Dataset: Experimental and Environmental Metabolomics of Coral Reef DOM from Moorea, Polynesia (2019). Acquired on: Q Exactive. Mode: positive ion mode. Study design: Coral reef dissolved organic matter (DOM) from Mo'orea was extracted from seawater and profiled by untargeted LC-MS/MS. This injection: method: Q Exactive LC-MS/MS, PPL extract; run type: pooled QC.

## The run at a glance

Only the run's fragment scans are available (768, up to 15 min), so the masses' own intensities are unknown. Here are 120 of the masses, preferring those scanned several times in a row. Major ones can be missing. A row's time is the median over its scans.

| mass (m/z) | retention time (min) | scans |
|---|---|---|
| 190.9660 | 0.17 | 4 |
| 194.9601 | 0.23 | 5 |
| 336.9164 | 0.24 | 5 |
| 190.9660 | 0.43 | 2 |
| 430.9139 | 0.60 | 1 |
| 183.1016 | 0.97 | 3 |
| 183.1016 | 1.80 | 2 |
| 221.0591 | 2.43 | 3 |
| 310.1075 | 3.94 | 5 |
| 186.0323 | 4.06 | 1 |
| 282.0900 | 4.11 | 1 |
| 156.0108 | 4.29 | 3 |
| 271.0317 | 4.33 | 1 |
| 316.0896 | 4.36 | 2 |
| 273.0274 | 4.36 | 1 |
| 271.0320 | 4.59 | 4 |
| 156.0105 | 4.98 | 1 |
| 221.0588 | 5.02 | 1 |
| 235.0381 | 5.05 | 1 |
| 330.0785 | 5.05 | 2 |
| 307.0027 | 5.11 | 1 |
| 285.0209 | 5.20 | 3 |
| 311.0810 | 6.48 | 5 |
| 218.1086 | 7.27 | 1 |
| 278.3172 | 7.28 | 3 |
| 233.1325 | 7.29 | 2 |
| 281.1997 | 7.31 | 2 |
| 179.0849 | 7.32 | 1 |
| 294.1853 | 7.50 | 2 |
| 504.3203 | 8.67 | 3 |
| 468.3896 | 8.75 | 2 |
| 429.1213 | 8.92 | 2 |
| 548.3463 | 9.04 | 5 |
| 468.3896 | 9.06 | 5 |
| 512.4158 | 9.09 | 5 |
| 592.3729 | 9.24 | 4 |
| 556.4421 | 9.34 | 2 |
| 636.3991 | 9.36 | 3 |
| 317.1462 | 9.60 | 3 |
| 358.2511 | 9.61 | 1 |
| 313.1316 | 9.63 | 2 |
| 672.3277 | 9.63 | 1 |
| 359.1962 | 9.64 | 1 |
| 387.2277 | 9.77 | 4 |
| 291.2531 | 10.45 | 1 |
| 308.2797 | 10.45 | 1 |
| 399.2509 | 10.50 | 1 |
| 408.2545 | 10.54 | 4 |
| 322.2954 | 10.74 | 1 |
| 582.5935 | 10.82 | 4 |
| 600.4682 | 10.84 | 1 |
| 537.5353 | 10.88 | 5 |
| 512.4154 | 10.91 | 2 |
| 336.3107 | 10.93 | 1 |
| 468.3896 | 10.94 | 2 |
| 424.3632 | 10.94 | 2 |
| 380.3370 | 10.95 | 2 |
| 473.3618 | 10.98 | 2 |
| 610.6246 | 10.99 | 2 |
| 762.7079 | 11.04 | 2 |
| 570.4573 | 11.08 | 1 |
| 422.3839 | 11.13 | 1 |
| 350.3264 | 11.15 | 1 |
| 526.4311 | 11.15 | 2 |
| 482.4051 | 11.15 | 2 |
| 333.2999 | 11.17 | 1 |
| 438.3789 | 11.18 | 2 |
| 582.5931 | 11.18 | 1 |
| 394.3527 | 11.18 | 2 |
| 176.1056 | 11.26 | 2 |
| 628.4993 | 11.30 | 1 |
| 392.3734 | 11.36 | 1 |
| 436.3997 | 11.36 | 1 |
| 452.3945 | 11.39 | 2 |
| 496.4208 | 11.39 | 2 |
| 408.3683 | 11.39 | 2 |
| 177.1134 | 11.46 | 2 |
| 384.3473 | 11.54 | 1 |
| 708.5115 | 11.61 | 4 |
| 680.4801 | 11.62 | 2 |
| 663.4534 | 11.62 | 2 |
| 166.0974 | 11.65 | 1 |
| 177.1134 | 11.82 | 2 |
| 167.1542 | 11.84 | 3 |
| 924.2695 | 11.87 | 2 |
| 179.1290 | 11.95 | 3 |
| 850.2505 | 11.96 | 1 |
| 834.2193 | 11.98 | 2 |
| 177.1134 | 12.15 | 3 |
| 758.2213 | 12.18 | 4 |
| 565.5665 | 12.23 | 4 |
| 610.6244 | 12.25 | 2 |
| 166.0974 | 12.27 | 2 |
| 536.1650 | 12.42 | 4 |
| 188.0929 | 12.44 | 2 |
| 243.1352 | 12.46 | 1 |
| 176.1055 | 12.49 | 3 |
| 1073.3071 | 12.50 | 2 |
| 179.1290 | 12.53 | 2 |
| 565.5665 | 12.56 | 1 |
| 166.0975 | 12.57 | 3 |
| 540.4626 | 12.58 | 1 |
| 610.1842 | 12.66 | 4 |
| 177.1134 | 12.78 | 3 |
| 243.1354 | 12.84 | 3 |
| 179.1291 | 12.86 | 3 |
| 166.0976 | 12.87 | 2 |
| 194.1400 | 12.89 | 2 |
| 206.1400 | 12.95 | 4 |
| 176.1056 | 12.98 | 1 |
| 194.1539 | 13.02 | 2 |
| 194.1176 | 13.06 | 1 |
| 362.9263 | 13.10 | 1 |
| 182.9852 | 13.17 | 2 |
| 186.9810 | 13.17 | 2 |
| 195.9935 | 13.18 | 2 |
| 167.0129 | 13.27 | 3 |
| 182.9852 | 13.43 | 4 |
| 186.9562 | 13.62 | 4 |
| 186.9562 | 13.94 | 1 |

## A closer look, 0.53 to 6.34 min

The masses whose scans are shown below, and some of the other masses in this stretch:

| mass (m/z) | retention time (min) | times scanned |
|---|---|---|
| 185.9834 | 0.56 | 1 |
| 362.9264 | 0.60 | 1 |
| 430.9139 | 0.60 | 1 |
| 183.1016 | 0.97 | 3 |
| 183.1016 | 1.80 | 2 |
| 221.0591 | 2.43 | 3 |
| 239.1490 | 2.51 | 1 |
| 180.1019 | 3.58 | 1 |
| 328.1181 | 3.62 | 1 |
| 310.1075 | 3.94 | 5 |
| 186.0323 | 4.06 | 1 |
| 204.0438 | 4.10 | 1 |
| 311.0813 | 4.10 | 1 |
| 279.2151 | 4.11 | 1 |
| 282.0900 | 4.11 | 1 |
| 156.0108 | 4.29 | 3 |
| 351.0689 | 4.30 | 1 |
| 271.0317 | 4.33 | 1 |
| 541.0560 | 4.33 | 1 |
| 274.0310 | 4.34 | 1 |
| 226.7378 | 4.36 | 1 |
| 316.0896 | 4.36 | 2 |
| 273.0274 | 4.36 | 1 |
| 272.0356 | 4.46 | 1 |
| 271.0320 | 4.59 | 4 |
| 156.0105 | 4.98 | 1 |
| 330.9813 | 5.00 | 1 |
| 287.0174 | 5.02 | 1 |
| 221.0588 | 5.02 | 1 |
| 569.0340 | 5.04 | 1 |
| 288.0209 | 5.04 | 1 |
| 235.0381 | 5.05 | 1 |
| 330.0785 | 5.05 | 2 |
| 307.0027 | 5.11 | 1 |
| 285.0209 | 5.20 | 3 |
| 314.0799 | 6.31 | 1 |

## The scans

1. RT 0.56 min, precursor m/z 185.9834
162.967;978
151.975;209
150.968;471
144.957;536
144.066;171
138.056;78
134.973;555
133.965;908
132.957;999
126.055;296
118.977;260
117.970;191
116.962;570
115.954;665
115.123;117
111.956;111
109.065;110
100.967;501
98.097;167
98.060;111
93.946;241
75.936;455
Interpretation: Likely inorganic or metal-containing ion. Confidence 0.80.

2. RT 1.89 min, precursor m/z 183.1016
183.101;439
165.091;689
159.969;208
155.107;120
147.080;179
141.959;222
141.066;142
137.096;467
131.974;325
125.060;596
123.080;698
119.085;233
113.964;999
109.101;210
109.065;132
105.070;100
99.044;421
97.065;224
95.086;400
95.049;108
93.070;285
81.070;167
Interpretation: Assigned product ions: 165.091 C10H13O2+, 125.060 C7H9O2+, 123.080 C8H11O+. C10H15O3+; most likely C10H14O3 as [M+H]+. No structure assigned. Confidence 0.83.

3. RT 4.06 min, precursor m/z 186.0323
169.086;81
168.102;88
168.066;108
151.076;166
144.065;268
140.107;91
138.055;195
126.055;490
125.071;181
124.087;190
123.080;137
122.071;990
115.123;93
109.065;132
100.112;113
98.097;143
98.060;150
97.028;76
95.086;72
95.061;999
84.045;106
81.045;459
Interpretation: Tentative composition C6H8N3O2S+. Another ion of the same compound would help confirm this. Confidence 0.87.

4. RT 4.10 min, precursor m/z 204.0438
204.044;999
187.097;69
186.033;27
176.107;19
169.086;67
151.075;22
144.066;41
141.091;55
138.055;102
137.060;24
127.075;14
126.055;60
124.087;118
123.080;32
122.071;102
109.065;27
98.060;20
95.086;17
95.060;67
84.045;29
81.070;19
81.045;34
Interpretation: Assigned product ions: 144.066 C6H10NO3+, 126.055 C6H8NO2+, 124.087 C6H10N3+, 122.071 C6H8N3+, 95.060 C5H7N2+, 81.045 C4H5N2+. C6H10N3O3S+; most likely C6H9N3O3S as [M+H]+. No structure assigned. Confidence 0.72.
Candidates for C6H9N3O3S [M+H]+, with the chance of each: 0.09 (4-amino-2-methylpyrimidin-5-yl)methanesulfonic acid, Cc1ncc(CS(=O)(=O)O)c(N)n1; 0.04 O=S(=O)(O)CCNc1ncccn1 (in silico); 0.03 2,4,5-triaminobenzenesulfonic acid, Nc1cc(N)c(S(=O)(=O)O)cc1N; 0.84 not listed

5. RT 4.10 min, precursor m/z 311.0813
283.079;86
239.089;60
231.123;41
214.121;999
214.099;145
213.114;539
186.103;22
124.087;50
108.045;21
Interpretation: Tentative formulas, best first: C12H15N4O4S+, score 0.40.

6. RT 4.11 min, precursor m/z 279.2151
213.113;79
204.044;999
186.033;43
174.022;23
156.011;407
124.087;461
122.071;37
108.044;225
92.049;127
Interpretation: No annotation.

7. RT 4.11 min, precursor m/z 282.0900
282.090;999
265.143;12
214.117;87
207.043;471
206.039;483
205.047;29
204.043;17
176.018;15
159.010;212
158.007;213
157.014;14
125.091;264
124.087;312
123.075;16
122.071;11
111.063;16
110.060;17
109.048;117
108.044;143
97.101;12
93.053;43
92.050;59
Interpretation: Fragments with one fitting formula: 124.087 C6H10N3+, 108.044 C6H6NO+, 92.050 C6H6N+.

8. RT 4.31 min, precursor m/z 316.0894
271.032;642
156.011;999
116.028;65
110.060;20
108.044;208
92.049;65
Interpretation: Neutral losses: C2H7N to 271.032. Fragments with one fitting formula: 108.044 C6H6NO+, 92.049 C6H6N+.

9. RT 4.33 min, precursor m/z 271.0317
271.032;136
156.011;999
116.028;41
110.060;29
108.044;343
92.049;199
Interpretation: [M+H]+ of sulfamethizole (C9H10N4O2S2); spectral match. Cc1nnc(NS(=O)(=O)c2ccc(N)cc2)s1

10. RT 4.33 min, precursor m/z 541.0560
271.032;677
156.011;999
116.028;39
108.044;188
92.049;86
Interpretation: Elutes with scan 9, and together they fit one molecule, C9H10N4O2S2, as [M+H]+ there and [2M+H]+ here. Going by this scan only: The ion at 271.032 would be the monomer if this is a proton-bound dimer. Fragments with one fitting formula: 108.044 C6H6NO+, 92.049 C6H6N+.

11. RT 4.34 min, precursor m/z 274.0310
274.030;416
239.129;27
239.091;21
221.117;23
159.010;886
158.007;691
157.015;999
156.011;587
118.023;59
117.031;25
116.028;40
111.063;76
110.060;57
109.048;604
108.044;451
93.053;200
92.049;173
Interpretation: Fragments with one fitting formula: 108.044 C6H6NO+, 92.049 C6H6N+.

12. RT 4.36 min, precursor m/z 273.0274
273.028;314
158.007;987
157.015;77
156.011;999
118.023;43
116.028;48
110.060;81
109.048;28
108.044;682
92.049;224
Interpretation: Fragments with one fitting formula: 110.060 C6H8NO+, 108.044 C6H6NO+, 92.049 C6H6N+.

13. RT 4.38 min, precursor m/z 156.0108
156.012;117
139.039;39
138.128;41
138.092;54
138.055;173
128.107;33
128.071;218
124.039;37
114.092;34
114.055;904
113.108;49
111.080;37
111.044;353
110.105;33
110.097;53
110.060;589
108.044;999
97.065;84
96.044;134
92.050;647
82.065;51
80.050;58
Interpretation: Tentative composition C6H6NO2S+. A better scan would help confirm this.

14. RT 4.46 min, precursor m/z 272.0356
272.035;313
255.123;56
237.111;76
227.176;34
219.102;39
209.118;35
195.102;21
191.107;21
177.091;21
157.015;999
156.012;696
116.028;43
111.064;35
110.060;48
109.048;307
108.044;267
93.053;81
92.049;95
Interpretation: [M+H]+ of C9H10N4O2S2, probably sulfamethizole, Cc1nnc(NS(=O)(=O)c2ccc(N)cc2)s1. The selected precursor is its M+1 isotope peak. Confidence 0.75.

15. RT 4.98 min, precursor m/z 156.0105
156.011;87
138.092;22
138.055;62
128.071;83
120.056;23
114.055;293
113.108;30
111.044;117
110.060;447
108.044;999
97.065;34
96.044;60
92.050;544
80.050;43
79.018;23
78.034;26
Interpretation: Fragments: 108.044 C6H6NO+, 92.050 C6H6N+. C6H6NO2S+; most likely C6H5NO2S as [M+H]+. No structure assigned. Confidence 0.85.

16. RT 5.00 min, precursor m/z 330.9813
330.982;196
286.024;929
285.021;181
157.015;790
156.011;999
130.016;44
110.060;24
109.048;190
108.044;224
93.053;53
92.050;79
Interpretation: Fragments with one fitting formula: 108.044 C6H6NO+, 92.050 C6H6N+.

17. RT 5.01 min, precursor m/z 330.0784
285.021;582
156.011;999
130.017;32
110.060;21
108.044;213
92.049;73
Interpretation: Tentative formulas, best first: C9H20N3O6S2+, score 0.17. Neutral losses: C2H7N to 285.021. Fragments with one fitting formula: 108.044 C6H6NO+, 92.049 C6H6N+.

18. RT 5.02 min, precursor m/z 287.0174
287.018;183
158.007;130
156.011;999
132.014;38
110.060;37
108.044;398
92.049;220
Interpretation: Fragments with one fitting formula: 108.044 C6H6NO+.

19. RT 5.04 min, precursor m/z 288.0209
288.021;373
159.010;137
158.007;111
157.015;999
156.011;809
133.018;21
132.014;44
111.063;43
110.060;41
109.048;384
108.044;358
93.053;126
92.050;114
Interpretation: Fragments: 159.010 C6H7O3S+, 156.011 C6H6NO2S+, 110.060 C6H8NO+, 108.044 C6H6NO+, 92.050 C6H6N+. Tentatively Cc1onc(NS(=O)(=O)c2ccc(N)cc2)c1Cl (C10H10ClN3O3S, [M+H]+). Confidence 0.65.
Candidates for C10H10ClN3O3S [M+H]+, with the chance of each: 0.65 Cc1onc(NS(=O)(=O)c2ccc(N)cc2)c1Cl; 0.35 not listed

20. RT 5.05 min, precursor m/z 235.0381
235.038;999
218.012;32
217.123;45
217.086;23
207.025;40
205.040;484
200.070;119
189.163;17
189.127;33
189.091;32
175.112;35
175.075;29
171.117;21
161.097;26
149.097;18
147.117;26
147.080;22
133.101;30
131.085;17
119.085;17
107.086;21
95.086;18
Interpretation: C10H8ClN4O+; most likely C10H7ClN4O as [M+H]+. No structure assigned.

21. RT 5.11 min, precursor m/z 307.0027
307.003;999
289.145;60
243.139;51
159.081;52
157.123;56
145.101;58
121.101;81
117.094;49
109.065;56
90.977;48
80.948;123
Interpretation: The ion is C10H9ClN4NaO2S+. Another ion of the same compound would help confirm this.

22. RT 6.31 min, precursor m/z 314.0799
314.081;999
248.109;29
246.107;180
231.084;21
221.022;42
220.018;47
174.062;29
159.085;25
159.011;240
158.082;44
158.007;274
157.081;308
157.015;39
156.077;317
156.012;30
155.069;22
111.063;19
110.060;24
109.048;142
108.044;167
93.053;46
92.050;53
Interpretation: Fragments with one fitting formula: 156.077 C6H10N3O2+, 110.060 C6H8NO+, 108.044 C6H6NO+, 92.050 C6H6N+.

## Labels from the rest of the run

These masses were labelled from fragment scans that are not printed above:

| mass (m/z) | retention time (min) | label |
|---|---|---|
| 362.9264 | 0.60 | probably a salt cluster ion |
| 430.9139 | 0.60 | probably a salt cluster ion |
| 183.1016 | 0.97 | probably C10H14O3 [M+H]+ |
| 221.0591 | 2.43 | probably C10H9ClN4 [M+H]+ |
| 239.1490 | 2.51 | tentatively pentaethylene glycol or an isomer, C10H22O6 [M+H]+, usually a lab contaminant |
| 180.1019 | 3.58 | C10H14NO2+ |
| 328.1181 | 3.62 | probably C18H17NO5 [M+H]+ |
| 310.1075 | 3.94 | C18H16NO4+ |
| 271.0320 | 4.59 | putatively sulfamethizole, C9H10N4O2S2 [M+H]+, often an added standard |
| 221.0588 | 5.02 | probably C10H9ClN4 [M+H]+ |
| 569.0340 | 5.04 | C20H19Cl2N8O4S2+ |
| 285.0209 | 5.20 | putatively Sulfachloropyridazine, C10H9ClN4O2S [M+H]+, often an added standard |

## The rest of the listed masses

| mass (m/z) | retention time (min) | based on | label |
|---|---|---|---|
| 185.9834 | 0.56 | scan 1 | probably an inorganic or metal-containing ion |
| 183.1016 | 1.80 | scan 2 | probably C10H14O3 [M+H]+ |
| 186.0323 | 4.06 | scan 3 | tentatively C6H8N3O2S+ |
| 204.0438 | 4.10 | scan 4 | probably C6H9N3O3S [M+H]+ |
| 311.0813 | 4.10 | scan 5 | unknown |
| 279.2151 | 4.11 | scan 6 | unknown |
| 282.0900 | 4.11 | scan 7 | unknown |
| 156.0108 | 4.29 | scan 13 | tentatively C6H6NO2S+ |
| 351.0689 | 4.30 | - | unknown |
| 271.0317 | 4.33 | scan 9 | putatively sulfamethizole, C9H10N4O2S2 [M+H]+, often an added standard |
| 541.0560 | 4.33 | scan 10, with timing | probably [2M+H]+ of the molecule that gives 271.0317 (putatively sulfamethizole), often an added standard |
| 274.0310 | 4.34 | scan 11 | unknown |
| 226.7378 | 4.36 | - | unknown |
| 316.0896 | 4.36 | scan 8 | unknown |
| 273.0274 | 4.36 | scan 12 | unknown |
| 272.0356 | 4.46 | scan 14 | perhaps an isotope peak of C9H11N4O2S2+ |
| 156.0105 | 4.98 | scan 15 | probably C6H5NO2S [M+H]+ |
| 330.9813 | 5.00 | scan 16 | unknown |
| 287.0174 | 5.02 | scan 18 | unknown |
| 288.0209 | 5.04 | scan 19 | tentatively Cc1onc(NS(=O)(=O)c2ccc(N)cc2)c1Cl, C10H10ClN3O3S [M+H]+, often an added standard |
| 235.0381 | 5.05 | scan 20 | probably C10H7ClN4O [M+H]+ |
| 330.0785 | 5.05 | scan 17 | unknown |
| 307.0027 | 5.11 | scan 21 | probably C10H9ClN4NaO2S+ |
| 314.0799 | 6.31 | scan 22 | unknown |

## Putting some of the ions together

- At 4.33 min, 2 masses probably come from one molecule, putatively sulfamethizole (C9H10N4O2S2), often an added standard: 271.0317 [M+H]+ and 541.0560 [2M+H]+.